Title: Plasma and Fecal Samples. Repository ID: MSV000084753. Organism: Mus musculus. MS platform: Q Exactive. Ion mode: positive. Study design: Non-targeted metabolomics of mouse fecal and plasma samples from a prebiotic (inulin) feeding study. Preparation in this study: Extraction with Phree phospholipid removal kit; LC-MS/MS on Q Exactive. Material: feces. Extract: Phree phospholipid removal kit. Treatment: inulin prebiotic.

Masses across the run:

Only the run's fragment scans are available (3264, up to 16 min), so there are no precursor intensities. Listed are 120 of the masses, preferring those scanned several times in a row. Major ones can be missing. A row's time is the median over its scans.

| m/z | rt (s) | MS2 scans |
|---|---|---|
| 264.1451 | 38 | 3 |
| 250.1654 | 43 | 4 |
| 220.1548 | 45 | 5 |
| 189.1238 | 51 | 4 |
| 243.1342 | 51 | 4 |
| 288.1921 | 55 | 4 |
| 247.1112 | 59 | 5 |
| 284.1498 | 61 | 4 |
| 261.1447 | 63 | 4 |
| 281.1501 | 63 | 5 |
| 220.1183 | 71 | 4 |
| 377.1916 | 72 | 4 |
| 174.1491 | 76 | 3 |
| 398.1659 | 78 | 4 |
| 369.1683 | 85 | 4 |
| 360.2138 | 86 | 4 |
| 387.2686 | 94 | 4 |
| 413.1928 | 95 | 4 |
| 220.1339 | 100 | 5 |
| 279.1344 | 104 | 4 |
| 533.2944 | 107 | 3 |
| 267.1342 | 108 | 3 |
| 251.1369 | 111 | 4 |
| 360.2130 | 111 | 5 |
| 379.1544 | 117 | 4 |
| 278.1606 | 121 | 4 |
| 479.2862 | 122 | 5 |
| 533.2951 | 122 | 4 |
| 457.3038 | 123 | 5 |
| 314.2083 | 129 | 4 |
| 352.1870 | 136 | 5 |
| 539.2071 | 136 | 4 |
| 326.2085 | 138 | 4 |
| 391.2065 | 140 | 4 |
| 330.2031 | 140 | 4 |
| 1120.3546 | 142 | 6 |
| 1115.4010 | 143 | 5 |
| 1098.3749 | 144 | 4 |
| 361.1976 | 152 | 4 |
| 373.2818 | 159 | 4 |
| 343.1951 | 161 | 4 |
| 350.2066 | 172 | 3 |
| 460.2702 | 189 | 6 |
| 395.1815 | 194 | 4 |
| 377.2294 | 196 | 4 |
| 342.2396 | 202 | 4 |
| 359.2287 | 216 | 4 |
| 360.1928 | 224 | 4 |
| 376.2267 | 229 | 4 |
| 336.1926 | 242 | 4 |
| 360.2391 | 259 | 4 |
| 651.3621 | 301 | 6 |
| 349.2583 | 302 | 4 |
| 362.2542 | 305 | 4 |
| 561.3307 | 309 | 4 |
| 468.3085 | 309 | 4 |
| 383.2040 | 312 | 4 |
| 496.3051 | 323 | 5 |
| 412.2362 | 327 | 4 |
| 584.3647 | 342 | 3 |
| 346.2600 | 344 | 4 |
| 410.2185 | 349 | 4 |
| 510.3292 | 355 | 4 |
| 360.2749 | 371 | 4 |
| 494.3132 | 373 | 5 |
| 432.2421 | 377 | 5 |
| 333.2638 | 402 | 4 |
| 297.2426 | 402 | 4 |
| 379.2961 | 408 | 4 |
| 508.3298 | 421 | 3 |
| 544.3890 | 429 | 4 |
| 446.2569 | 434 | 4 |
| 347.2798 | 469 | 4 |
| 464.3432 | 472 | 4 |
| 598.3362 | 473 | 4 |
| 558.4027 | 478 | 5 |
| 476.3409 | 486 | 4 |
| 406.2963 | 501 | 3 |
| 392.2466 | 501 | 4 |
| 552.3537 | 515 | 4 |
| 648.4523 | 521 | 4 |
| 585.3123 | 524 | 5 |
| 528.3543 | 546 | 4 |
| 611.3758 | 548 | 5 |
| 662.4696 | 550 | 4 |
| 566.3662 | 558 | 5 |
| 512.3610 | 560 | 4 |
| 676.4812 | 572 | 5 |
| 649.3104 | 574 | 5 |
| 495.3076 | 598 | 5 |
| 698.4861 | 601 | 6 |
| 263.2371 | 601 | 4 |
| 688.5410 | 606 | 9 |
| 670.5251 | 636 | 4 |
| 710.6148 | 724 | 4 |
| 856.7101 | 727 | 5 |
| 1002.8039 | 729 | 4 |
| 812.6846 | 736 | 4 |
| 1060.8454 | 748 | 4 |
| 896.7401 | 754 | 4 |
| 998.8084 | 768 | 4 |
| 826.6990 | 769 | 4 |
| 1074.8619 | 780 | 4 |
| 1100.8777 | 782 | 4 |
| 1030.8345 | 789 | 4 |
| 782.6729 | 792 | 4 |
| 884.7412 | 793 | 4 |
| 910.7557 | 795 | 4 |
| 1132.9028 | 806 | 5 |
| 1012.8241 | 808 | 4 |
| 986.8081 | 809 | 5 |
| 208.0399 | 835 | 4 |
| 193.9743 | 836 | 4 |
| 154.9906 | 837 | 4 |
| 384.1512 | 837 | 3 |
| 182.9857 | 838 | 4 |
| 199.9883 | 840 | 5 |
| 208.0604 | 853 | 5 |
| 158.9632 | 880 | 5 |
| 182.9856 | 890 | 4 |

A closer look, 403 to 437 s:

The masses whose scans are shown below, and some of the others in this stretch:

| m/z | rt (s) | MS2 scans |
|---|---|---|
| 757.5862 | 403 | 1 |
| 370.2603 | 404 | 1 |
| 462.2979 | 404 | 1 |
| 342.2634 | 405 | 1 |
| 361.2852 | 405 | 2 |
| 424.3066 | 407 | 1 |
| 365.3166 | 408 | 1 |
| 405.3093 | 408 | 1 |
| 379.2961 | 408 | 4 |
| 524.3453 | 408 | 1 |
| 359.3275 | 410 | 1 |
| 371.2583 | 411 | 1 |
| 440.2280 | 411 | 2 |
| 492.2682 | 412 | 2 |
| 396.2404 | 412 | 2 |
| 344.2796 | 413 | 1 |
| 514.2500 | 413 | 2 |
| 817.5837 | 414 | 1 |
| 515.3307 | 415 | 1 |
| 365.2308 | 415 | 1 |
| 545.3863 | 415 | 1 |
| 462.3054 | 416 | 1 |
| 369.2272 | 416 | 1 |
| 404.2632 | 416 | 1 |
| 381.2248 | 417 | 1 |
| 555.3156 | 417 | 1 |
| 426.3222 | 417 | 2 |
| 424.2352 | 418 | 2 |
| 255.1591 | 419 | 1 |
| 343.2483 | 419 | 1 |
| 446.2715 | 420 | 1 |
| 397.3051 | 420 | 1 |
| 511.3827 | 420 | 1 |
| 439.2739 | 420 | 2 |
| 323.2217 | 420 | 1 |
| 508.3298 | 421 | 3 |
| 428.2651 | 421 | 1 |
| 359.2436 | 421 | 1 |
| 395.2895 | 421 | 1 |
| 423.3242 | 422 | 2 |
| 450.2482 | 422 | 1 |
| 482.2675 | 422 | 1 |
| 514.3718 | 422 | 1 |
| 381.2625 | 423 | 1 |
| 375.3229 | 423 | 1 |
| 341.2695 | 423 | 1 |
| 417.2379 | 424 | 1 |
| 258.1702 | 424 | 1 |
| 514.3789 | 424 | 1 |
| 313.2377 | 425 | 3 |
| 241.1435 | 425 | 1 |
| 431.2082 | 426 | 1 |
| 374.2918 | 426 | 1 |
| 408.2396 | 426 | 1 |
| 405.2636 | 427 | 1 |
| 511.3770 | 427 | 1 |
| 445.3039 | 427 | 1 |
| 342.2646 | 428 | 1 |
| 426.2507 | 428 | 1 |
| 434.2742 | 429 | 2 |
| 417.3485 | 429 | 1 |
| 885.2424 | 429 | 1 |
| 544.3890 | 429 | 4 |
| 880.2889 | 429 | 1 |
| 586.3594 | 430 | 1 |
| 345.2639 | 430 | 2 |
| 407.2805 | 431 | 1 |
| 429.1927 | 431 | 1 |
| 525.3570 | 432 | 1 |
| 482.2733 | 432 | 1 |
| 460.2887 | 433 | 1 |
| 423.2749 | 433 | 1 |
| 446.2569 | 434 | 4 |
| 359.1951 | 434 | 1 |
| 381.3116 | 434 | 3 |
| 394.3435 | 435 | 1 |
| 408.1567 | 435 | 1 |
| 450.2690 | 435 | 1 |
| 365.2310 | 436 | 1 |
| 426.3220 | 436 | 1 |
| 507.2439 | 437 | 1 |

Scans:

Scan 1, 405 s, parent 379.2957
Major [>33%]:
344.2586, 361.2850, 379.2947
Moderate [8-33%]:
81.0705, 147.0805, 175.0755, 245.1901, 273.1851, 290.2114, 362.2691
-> The ion is C22H39N2O3+. (p = 0.99).
Peak formulas, by exact mass: 81.0705 C6H9+ | 147.0805 C10H11O+ | 175.0755 C11H11O2+ | 245.1901 C17H25O+ loss of C5H14N2O2 | 290.2114 C18H28NO2+ loss of C4H11NO | 344.2586 C22H34NO2+ loss of H2O + NH3 | 361.2850 C22H37N2O2+ loss of H2O | 362.2691 C22H36NO3+ loss of NH3 | 379.2947 C22H39N2O3+ precursor

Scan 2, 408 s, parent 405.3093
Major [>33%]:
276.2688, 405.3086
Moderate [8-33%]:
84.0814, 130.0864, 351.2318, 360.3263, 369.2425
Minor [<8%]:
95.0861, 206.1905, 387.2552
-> C22H42N2NaO3+; most likely C22H42N2O3 as [M+Na]+. No structure assigned. Another ion of the same compound would help confirm this. (p = 0.78).
Peak formulas, by exact mass: 84.0814 C5H10N+ | 95.0861 C7H11+ | 130.0864 C6H12NO2+ | 206.1905 C14H24N+ loss of C8H18NNaO3 | 276.2688 C19H34N+ loss of C3H8NNaO3 | 405.3086 C22H42N2NaO3+ precursor

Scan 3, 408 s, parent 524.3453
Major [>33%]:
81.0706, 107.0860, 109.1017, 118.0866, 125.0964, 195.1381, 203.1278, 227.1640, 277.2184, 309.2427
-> Small ions: 118.0866 C5H12NO2+, 109.1017 C8H13+, 107.0860 C8H11+, 81.0706 C6H9+. Ranked ion formulas (unconfirmed): C25H50NO10+ 0.24. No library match.

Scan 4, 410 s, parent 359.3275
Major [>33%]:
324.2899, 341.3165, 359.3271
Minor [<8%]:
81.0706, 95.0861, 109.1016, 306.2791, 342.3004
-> C20H43N2O3+; most likely C20H42N2O3 as [M+H]+. No structure assigned. (p = 0.89).
Peak formulas, by exact mass: 81.0706 C6H9+ | 95.0861 C7H11+ | 109.1016 C8H13+ | 306.2791 C20H36NO+ loss of 2 H2O + NH3 | 324.2899 C20H38NO2+ loss of H2O + NH3 | 341.3165 C20H41N2O2+ loss of H2O | 342.3004 C20H40NO3+ loss of NH3 | 359.3271 C20H43N2O3+ precursor
Structure candidates for C20H42N2O3 [M+H]+, most likely first: NCCCCNC(=O)CCCCCCCCC(O)CCCCCCO (in silico) 0.08 | NCCCCNC(=O)CCCCCCCC(O)CCCCCCCO (in silico) 0.07 | something else 0.85

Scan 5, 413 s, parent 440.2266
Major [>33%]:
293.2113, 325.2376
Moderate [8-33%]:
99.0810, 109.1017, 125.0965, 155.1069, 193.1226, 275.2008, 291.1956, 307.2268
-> Small ions: 109.1017 C8H13+, 99.0810 C6H11O+. Ranked ion formulas (unconfirmed): C22H34NO8+ 0.28. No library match.

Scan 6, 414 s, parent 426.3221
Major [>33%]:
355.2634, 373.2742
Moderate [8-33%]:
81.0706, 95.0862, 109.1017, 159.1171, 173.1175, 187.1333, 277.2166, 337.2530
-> Likely Muricholic acid, CC(CCC(=O)O)C1CCC2C3C(O)C(O)C4CC(O)CCC4(C)C3CCC12C or a close isomer (C24H40O5, [M+NH4]+). (p = 0.82). Likely class: Steroids and steroid derivatives.
Peak formulas, by exact mass: 81.0706 C6H9+ | 95.0862 C7H11+ | 109.1017 C8H13+ | 159.1171 C12H15+ | 173.1175 C9H17O3+ | 187.1333 C10H19O3+ | 277.2166 C18H29O2+ loss of C6H15NO3 | 337.2530 C24H33O+ | 355.2634 C24H35O2+ | 373.2742 C24H37O3+ loss of 2 H2O + NH3
Structure candidates for C24H40O5 [M+NH4]+, most likely first: Muricholic acid, CC(CCC(=O)O)C1CCC2C3C(O)C(O)C4CC(O)CCC4(C)C3CCC12C 0.34 | 3beta,5alpha,6beta-Trihydroxycholan-24-oic Acid, CC(CCC(=O)O)C1CCC2C3CC(O)C4(O)CC(O)CCC4(C)C3CCC12C 0.08 | 3a,4b,7a-trihydroxy-5b-cholanoic acid, CC(CCC(=O)O)C1CCC2C3C(O)CC4C(O)C(O)CCC4(C)C3CCC12C 0.07 | CC(CCC(=O)O)C1CCC2C3C(O)CC4CC(O)CCC4(C)C3C(O)CC12C 0.05 | 6a,12a-Dihydroxylithocholic acid, CC(CCC(=O)O)C1CCC2C3CC(O)C4CC(O)CCC4(C)C3CC(O)C12C 0.05 | something else 0.41

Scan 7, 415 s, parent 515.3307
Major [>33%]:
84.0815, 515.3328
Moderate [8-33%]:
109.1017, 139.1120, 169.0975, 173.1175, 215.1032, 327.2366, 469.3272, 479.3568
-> Neutral losses: HCl to 479.3568, CH2O2 to 469.3272. Small ions: 109.1017 C8H13+, 84.0815 C5H10N+. Ranked ion formulas (unconfirmed): C26H47N2O8+ 0.20. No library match.

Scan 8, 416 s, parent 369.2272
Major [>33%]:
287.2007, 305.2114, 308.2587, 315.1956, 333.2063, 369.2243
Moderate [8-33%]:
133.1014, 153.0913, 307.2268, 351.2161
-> C20H33O6+; most likely C20H32O6 as [M+H]+. No structure assigned. (p = 0.79).
Peak formulas, by exact mass: 133.1014 C10H13+ | 153.0913 C9H13O2+ | 287.2007 C19H27O2+ | 305.2114 C19H29O3+ loss of CH2O2 + H2O | 307.2268 C19H31O3+ loss of CH2O3 | 315.1956 C20H27O3+ loss of 3 H2O | 333.2063 C20H29O4+ loss of 2 H2O | 351.2161 C20H31O5+ loss of H2O | 369.2243 C20H33O6+ precursor

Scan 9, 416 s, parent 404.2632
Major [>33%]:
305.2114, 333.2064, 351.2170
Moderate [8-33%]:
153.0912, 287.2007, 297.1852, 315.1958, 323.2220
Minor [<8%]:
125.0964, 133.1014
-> C20H38NO7+; most likely C20H34O7 as [M+NH4]+. No structure assigned. (p = 0.98).
Peak formulas, by exact mass: 125.0964 C8H13O+ | 133.1014 C10H13+ | 153.0912 C9H13O2+ | 287.2007 C19H27O2+ | 305.2114 C19H29O3+ | 315.1958 C20H27O3+ | 323.2220 C19H31O4+ | 333.2064 C20H29O4+ | 351.2170 C20H31O5+ loss of 2 H2O + NH3

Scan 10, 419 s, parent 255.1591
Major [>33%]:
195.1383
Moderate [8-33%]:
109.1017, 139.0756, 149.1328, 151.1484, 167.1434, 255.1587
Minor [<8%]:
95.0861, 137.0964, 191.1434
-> The ion is C14H23O4+. (p = 0.99).
Peak formulas, by exact mass: 95.0861 C7H11+ loss of C7H12O4 | 109.1017 C8H13+ loss of C6H10O4 | 137.0964 C9H13O+ loss of C5H10O3 | 139.0756 C8H11O2+ loss of C6H12O2 | 149.1328 C11H17+ loss of C3H6O4 | 151.1484 C11H19+ loss of C3H4O4 | 167.1434 C11H19O+ loss of C3H4O3 | 191.1434 C13H19O+ loss of CH2O2 + H2O | 195.1383 C12H19O2+ loss of C2H4O2 | 255.1587 C14H23O4+ precursor

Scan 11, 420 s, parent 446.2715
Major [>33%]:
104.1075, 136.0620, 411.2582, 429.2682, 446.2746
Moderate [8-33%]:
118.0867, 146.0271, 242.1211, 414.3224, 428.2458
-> Small ions: 118.0867 C5H12NO2+, 104.1075 C5H14NO+. No formula scored well. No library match.

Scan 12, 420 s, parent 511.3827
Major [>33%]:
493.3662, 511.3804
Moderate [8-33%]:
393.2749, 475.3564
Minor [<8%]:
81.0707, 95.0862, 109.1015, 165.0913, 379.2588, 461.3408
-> Small ions: 109.1015 C8H13+, 95.0862 C7H11+, 81.0707 C6H9+. No formula scored well. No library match.

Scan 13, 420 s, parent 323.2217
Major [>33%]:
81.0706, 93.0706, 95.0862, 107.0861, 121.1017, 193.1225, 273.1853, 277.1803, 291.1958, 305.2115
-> The ion is C19H31O4+. (p = 1.00).
Peak formulas, by exact mass: 81.0706 C6H9+ | 93.0706 C7H9+ | 95.0862 C7H11+ | 107.0861 C8H11+ | 121.1017 C9H13+ | 193.1225 C12H17O2+ loss of C7H14O2 | 273.1853 C18H25O2+ | 277.1803 C17H25O3+ loss of C2H6O | 291.1958 C18H27O3+ loss of CH4O | 305.2115 C19H29O3+ loss of H2O

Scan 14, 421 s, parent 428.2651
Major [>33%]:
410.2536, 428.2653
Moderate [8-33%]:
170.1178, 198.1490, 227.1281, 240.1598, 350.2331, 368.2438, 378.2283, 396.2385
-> The ion is C22H38NO7+. (p = 0.96).
Peak formulas, by exact mass: 170.1178 C9H16NO2+ | 198.1490 C11H20NO2+ | 227.1281 C12H19O4+ | 240.1598 C13H22NO3+ loss of C9H16O4 | 350.2331 C20H32NO4+ loss of C2H6O3 | 368.2438 C20H34NO5+ loss of C2H4O2 | 378.2283 C21H32NO5+ | 396.2385 C21H34NO6+ loss of CH4O | 410.2536 C22H36NO6+ loss of H2O | 428.2653 C22H38NO7+ precursor

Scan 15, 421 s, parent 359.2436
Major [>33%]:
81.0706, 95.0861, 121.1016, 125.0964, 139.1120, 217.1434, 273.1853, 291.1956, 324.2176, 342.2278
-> C19H35O6+; most likely C19H34O6 as [M+H]+. No structure assigned. This scan alone may not settle the call. (p = 0.86).
Peak formulas, by exact mass: 81.0706 C6H9+ | 95.0861 C7H11+ | 121.1016 C9H13+ | 125.0964 C8H13O+ | 139.1120 C9H15O+ | 217.1434 C11H21O4+ loss of C8H14O2 | 273.1853 C18H25O2+ | 291.1956 C18H27O3+

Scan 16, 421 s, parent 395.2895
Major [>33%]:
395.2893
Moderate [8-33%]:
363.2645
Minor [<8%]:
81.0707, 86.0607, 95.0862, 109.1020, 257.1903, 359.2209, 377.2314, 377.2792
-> Best ion formula, uncertain: C22H39N2O4+. (p = 0.55).
Peak formulas, by exact mass: 81.0707 C6H9+ | 86.0607 C4H8NO+ | 95.0862 C7H11+ | 109.1020 C8H13+ | 363.2645 C21H35N2O3+ loss of CH4O | 377.2792 C22H37N2O3+ loss of H2O | 395.2893 C22H39N2O4+ precursor

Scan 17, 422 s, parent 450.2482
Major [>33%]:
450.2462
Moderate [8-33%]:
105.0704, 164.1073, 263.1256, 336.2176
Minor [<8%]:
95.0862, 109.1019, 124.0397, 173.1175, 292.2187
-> Best ion formula, uncertain: C22H37NNaO7+. Another ion of the same compound would help confirm this. (p = 0.89).
Peak formulas, by exact mass: 95.0862 C7H11+ | 105.0704 C8H9+ | 109.1019 C8H13+ | 124.0397 C6H6NO2+ | 164.1073 C10H14NO+ | 173.1175 C9H17O3+ | 263.1256 C13H20NaO4+ loss of C9H17NO3 | 336.2176 C19H30NO4+ loss of C3H7NaO3 | 450.2462 C22H37NNaO7+ precursor

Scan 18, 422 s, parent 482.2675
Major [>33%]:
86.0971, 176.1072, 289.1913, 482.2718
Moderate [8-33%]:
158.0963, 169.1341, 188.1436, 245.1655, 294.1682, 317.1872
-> Small ions: 158.0963 C11H12N+, 86.0971 C5H12N+. No formula scored well. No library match.

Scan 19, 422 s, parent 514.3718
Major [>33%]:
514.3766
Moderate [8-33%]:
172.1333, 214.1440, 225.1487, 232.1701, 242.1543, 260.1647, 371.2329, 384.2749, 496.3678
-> Ranked ion formulas (unconfirmed): C28H52NO7+ 0.28. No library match.

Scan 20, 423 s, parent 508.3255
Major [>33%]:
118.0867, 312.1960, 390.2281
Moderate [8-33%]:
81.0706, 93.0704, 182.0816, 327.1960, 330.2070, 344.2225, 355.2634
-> Small ions: 118.0867 C5H12NO2+, 93.0704 C7H9+, 81.0706 C6H9+. No formula scored well. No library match.

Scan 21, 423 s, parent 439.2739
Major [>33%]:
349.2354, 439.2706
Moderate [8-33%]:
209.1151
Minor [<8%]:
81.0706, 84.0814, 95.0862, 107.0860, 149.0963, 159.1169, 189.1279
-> Small ions: 159.1169 C12H15+, 107.0860 C8H11+, 95.0862 C7H11+, 84.0814 C5H10N+, 81.0706 C6H9+. No formula scored well. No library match.

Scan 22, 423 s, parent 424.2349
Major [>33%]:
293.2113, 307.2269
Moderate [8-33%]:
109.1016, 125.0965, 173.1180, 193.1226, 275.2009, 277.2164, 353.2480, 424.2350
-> Small ions: 173.1180 C9H17O3+, 109.1016 C8H13+. Ranked ion formulas (unconfirmed): C22H34NO7+ 0.26. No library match.

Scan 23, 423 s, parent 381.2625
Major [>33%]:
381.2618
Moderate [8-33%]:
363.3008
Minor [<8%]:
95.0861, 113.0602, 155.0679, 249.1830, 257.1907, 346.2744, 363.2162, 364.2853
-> Small ions: 113.0602 C6H9O2+, 95.0861 C7H11+. No formula scored well. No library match.

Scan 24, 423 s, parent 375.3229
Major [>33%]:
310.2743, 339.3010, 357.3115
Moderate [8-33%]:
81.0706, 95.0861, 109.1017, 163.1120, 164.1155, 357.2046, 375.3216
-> C20H43N2O4+; most likely C20H42N2O4 as [M+H]+. No structure assigned. (p = 0.79).
Peak formulas, by exact mass: 81.0706 C6H9+ | 95.0861 C7H11+ | 109.1017 C8H13+ | 163.1120 C11H15O+ | 310.2743 C19H36NO2+ | 339.3010 C20H39N2O2+ loss of 2 H2O | 357.3115 C20H41N2O3+ loss of H2O | 375.3216 C20H43N2O4+ precursor

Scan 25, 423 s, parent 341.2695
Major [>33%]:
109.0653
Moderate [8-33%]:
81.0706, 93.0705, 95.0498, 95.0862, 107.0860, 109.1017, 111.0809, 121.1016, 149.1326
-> The ion is C20H37O4+. (p = 1.00).
Peak formulas, by exact mass: 81.0706 C6H9+ | 93.0705 C7H9+ | 95.0498 C6H7O+ | 95.0862 C7H11+ | 107.0860 C8H11+ | 109.0653 C7H9O+ | 109.1017 C8H13+ | 111.0809 C7H11O+ | 121.1016 C9H13+ | 149.1326 C11H17+ loss of C9H20O4

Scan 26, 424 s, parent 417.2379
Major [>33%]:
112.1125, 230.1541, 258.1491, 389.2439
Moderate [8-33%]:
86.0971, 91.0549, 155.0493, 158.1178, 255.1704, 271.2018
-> Neutral losses: CO to 389.2439. Ranked ion formulas (unconfirmed): C23H33N2O5+ 0.70. If right, neutral C23H32N2O5, [M+H]+. If C23H33N2O5+: fragment formulas: 389.2439 C22H33N2O4+, 271.2018 C14H27N2O3+, 258.1491 C16H20NO2+, 255.1704 C13H23N2O3+, 230.1541 C15H20NO+, 158.1178 C8H16NO2+, 155.0493 C11H7O+, 112.1125 C7H14N+, 91.0549 C7H7+, 86.0971 C5H12N+. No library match.

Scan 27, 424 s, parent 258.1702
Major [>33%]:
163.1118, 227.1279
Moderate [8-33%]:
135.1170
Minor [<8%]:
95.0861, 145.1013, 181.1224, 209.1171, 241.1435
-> The ion is C13H24NO4+. (p = 1.00).
Peak formulas, by exact mass: 95.0861 C7H11+ loss of C6H13NO4 | 135.1170 C10H15+ loss of C3H9NO4 | 145.1013 C11H13+ | 163.1118 C11H15O+ | 181.1224 C11H17O2+ loss of C2H7NO2 | 209.1171 C12H17O3+ | 227.1279 C12H19O4+ loss of CH5N | 241.1435 C13H21O4+ loss of NH3

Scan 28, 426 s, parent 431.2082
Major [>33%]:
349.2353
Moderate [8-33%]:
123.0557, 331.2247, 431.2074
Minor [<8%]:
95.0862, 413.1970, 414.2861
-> Best ion formula, uncertain: C19H36NaO7S+. Another ion of the same compound would help confirm this. (p = 0.65).
Peak formulas, by exact mass: 95.0862 C7H11+ | 349.2353 C19H34NaO4+ loss of H2O3S | 413.1970 C19H34NaO6S+ loss of H2O | 431.2074 C19H36NaO7S+ precursor

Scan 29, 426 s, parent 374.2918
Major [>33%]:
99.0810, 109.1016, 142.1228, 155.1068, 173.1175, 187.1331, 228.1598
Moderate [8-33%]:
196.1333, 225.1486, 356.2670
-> C20H40NO5+; most likely C20H39NO5 as [M+H]+. No structure assigned. (p = 0.78).
Peak formulas, by exact mass: 99.0810 C6H11O+ | 109.1016 C8H13+ | 142.1228 C8H16NO+ | 155.1068 C9H15O2+ | 173.1175 C9H17O3+ | 187.1331 C10H19O3+ loss of C10H21NO2 | 196.1333 C11H18NO2+ | 228.1598 C12H22NO3+ loss of C8H18O2

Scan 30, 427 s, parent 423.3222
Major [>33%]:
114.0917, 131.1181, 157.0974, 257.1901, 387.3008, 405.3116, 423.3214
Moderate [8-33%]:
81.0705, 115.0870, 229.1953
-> C24H43N2O4+; most likely C24H42N2O4 as [M+H]+. No structure assigned. (p = 0.88).
Peak formulas, by exact mass: 81.0705 C6H9+ | 114.0917 C6H12NO+ | 115.0870 C5H11N2O+ | 131.1181 C6H15N2O+ | 157.0974 C7H13N2O2+ | 229.1953 C17H25+ loss of C7H18N2O4 | 387.3008 C24H39N2O2+ loss of 2 H2O | 405.3116 C24H41N2O3+ loss of H2O | 423.3214 C24H43N2O4+ precursor

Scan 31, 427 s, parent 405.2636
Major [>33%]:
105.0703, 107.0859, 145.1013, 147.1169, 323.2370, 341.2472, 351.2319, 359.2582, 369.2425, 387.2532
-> C24H37O5+; most likely C24H36O5 as [M+H]+. No structure assigned. (p = 0.90). Likely class: Steroids and steroid derivatives.
Peak formulas, by exact mass: 105.0703 C8H9+ | 107.0859 C8H11+ | 145.1013 C11H13+ | 147.1169 C11H15+ | 323.2370 C23H31O+ | 341.2472 C23H33O2+ loss of CH2O2 + H2O | 351.2319 C24H31O2+ loss of 3 H2O | 359.2582 C23H35O3+ loss of CH2O2 | 369.2425 C24H33O3+ loss of 2 H2O | 387.2532 C24H35O4+ loss of H2O
Structure candidates for C24H36O5 [M+H]+, most likely first: 6,7-diketolithocholic acid, CC(CCC(=O)O)C1CCC2C3C(=O)C(=O)C4CC(O)CCC4(C)C3CCC12C 0.05 | CC(CCC(=O)O)C1CCC2C3CCC4CC(O)C(=O)C(=O)C4(C)C3CCC12C 0.04 | 2beta,3beta-Dihydroxy-6-oxo-5alpha-chol-7-en-24-oic acid, CC(CCC(=O)O)C1CCC2C3=CC(=O)C4CC(O)C(O)CC4(C)C3CCC21C 0.04 | something else 0.87

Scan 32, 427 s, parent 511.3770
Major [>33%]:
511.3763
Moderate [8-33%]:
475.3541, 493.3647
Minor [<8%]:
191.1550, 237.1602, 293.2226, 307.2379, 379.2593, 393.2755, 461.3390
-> Ranked ion formulas (unconfirmed): C28H51N2O6+ 0.34. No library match.

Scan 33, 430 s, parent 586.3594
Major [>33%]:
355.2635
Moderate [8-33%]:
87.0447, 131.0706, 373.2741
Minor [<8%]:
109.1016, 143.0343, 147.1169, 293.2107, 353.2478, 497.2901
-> The ion is C30H52NO10+. This scan alone may not settle the call. Much of the strong signal is not assigned to this ion.

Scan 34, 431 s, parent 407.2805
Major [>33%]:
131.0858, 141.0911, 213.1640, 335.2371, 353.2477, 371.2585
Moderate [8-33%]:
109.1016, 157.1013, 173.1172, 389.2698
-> The ion is C24H39O5+. (p = 1.00). Likely class: Steroids and steroid derivatives.
Peak formulas, by exact mass: 109.1016 C8H13+ | 131.0858 C10H11+ | 141.0911 C8H13O2+ | 157.1013 C12H13+ | 173.1172 C9H17O3+ | 213.1640 C16H21+ loss of C8H18O5 | 335.2371 C24H31O+ | 353.2477 C24H33O2+ loss of 3 H2O | 371.2585 C24H35O3+ loss of 2 H2O | 389.2698 C24H37O4+ loss of H2O

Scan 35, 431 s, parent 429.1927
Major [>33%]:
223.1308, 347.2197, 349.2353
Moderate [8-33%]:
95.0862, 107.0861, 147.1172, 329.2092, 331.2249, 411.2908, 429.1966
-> C19H34NaO7S+; most likely C19H34O7S as [M+Na]+. No structure assigned. (p = 0.94).
Peak formulas, by exact mass: 95.0862 C7H11+ | 107.0861 C8H11+ | 147.1172 C11H15+ | 223.1308 C11H20NaO3+ | 331.2249 C19H32NaO3+ loss of H2O4S | 347.2197 C19H32NaO4+ loss of H2O3S | 349.2353 C19H34NaO4+ loss of SO3 | 429.1966 C19H34NaO7S+ precursor

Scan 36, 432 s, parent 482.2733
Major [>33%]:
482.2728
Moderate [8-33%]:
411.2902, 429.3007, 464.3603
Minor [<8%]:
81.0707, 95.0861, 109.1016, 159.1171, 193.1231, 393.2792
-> Small ions: 159.1171 C12H15+, 109.1016 C8H13+, 95.0861 C7H11+, 81.0707 C6H9+. No formula scored well. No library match.

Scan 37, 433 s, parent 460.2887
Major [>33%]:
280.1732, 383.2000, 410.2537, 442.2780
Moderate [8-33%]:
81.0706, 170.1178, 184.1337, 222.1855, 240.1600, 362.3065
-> Neutral losses: H2O to 442.2780. Small ions: 81.0706 C6H9+. No formula scored well. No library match.

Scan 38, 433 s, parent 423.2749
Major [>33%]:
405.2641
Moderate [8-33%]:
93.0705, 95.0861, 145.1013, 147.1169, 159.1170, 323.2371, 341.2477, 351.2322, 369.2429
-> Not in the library, but it fragments like 12-Ketolithocholic acid (CC(CCC(=O)O)C1CCC2C3CCC4CC(O)CCC4(C)C3CC(=O)C12C) offset by +31.9898 = +O2. 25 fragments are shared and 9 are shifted. Formula C24H38O6, [M+H]+. The formula is firmer than the structure.
Peak formulas, by exact mass: 93.0705 C7H9+ | 95.0861 C7H11+ | 145.1013 C11H13+ | 147.1169 C11H15+ | 159.1170 C12H15+ | 341.2477 C23H33O2+ | 351.2322 C24H31O2+ | 369.2429 C24H33O3+ loss of 3 H2O | 405.2641 C24H37O5+ loss of H2O

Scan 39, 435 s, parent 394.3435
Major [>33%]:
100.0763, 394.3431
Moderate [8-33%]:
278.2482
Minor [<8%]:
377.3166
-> C23H44N3O2+; most likely C23H43N3O2 as [M+H]+. No structure assigned. (p = 0.97).
Peak formulas, by exact mass: 100.0763 C5H10NO+ | 278.2482 C18H32NO+ loss of C5H12N2O | 377.3166 C23H41N2O2+ loss of NH3 | 394.3431 C23H44N3O2+ precursor
Structure candidates for C23H43N3O2 [M+H]+, most likely first: CCCCCC=CCC=CCCCC(=O)NCCCCNCCCNC(C)=O (in silico) 0.15 | something else 0.85

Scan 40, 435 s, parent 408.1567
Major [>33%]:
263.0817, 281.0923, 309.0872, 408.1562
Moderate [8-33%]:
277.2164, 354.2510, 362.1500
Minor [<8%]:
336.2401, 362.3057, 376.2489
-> C22H22N3O5+; most likely C22H21N3O5 as [M+H]+. No structure assigned. (p = 0.92).
Peak formulas, by exact mass: 263.0817 C16H11N2O2+ loss of C6H11NO3 | 281.0923 C16H13N2O3+ loss of C6H9NO2 | 309.0872 C17H13N2O4+ loss of C5H9NO | 362.1500 C21H20N3O3+ loss of CH2O2 | 408.1562 C22H22N3O5+ precursor
Structure candidates for C22H21N3O5 [M+H]+, most likely first: CC(C)C(NC(=O)c1cc2c([nH]c3ccccc32)c(-c2ccc(CO)o2)n1)C(=O)O (in silico) 0.23 | something else 0.77

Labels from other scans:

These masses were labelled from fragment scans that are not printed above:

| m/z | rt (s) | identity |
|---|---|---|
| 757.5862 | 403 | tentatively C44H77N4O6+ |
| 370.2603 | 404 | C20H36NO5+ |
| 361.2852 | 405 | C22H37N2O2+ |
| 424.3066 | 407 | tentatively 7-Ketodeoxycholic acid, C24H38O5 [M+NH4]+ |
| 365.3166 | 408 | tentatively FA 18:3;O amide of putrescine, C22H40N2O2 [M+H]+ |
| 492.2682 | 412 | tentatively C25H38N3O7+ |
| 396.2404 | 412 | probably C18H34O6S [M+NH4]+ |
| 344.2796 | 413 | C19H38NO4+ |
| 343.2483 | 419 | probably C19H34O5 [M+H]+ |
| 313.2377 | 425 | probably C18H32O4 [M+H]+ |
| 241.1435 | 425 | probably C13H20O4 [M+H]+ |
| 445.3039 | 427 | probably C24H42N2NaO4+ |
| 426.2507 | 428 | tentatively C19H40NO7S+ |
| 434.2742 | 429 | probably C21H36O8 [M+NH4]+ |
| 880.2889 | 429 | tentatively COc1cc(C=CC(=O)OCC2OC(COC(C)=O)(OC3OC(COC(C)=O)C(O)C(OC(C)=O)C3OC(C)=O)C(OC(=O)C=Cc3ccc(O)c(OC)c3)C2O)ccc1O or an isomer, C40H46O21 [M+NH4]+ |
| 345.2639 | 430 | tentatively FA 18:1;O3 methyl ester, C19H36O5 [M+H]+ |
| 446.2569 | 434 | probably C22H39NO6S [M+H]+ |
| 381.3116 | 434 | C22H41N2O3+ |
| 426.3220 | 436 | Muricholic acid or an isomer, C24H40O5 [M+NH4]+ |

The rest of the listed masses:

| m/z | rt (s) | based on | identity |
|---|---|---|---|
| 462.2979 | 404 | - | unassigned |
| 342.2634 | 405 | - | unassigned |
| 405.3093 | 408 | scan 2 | probably C22H42N2O3 [M+Na]+ |
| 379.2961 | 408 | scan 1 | C22H39N2O3+ |
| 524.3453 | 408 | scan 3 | unassigned |
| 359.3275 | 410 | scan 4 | probably C20H42N2O3 [M+H]+ |
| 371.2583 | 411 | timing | probably [M+H-2H2O]+ of the molecule that gives 424.3066 (tentatively 7-Ketodeoxycholic acid) |
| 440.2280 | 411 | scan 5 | unassigned |
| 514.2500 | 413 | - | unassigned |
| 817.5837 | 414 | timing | probably [2M+H]+ of the molecule that gives 426.3222 (likely Muricholic acid or an isomer) |
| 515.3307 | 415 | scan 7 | unassigned |
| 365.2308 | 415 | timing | probably [M+Na]+ of the molecule that gives 343.2483 (C19H34O5) |
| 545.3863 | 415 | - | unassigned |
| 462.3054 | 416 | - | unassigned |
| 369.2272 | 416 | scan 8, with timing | probably [M+H-H2O]+ of the molecule that gives 404.2632 (C20H34O7) |
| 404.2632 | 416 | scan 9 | probably C20H34O7 [M+NH4]+ |
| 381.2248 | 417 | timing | probably [M+Na]+ of the molecule that gives 359.2436 (C19H34O6) |
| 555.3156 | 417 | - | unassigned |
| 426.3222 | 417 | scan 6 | likely Muricholic acid or an isomer, C24H40O5 [M+NH4]+ |
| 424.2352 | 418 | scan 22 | unassigned |
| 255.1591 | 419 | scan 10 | C14H23O4+ |
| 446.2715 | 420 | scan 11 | unassigned |
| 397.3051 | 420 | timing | probably [M+Na]+ of the molecule that gives 375.3229 (C20H42N2O4) |
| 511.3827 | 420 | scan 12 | unassigned |
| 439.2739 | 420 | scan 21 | unassigned |
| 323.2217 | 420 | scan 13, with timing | probably [M+H-2H2O]+ of the molecule that gives 359.2436 (C19H34O6) |
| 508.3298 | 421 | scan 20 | unassigned |
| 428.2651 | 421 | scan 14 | C22H38NO7+ |
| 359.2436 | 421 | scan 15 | probably C19H34O6 [M+H]+ |
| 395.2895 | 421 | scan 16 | tentatively C22H39N2O4+ |
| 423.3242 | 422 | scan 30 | probably C24H42N2O4 [M+H]+ |
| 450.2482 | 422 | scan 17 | tentatively C22H37NNaO7+ |
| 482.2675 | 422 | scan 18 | unassigned |
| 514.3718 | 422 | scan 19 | unassigned |
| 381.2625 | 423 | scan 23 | unassigned |
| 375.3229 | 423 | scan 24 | probably C20H42N2O4 [M+H]+ |
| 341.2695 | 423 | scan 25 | C20H37O4+ |
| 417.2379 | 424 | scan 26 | unassigned |
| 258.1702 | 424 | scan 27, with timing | probably [M+NH4]+ of the molecule that gives 241.1435 (C13H20O4) |
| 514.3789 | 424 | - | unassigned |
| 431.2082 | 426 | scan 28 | tentatively C19H36NaO7S+ |
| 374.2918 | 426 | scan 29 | probably C20H39NO5 [M+H]+ |
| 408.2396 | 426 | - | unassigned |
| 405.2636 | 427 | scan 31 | probably C24H36O5 [M+H]+ |
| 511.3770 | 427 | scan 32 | unassigned |
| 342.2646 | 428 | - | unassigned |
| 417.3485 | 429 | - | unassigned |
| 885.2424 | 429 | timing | probably [M+Na]+ of the molecule that gives 880.2889 (C40H46O21) |
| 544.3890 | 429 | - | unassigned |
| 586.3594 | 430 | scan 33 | probably C30H52NO10+ (the spectrum may be mixed) |
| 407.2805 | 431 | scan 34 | C24H39O5+ |
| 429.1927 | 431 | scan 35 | probably C19H34O7S [M+Na]+ |
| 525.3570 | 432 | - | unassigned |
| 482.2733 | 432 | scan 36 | unassigned |
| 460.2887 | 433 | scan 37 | unassigned |
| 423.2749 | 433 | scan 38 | probably C24H38O6 [M+H]+ |
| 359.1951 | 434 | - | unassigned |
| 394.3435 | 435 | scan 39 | probably C23H43N3O2 [M+H]+ |
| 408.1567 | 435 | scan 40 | probably C22H21N3O5 [M+H]+ |
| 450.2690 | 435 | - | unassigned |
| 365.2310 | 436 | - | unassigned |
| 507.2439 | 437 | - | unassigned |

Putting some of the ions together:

- At 407 s, 2 masses probably come from one molecule, tentatively 7-Ketodeoxycholic acid (C24H38O5): 424.3066 [M+NH4]+ and 371.2583 [M+H-2H2O]+.
- At 416 s, 2 masses probably come from one molecule, C20H34O7: 404.2632 [M+NH4]+ and 369.2272 [M+H-H2O]+.
- At 417 s, 2 masses probably come from one molecule, likely Muricholic acid or an isomer (C24H40O5): 426.3222 [M+NH4]+ and 817.5837 [2M+H]+.
- At 419 s, 2 masses probably come from one molecule, C19H34O5: 343.2483 [M+H]+ and 365.2308 [M+Na]+.
- At 421 s, 3 masses probably come from one molecule, C19H34O6: 359.2436 [M+H]+, 381.2248 [M+Na]+ and 323.2217 [M+H-2H2O]+.
- At 423 s, 2 masses probably come from one molecule, C20H42N2O4: 375.3229 [M+H]+ and 397.3051 [M+Na]+.
- At 425 s, 2 masses probably come from one molecule, C13H20O4: 241.1435 [M+H]+ and 258.1702 [M+NH4]+.
- At 429 s, 2 masses probably come from one molecule, tentatively COc1cc(C=CC(=O)OCC2OC(COC(C)=O)(OC3OC(COC(C)=O)C(O)C(OC(C)=O)C3OC(C)=O)C(OC(=O)C=Cc3ccc(O)c(OC)c3)C2O)ccc1O or an isomer (C40H46O21): 880.2889 [M+NH4]+ and 885.2424 [M+Na]+.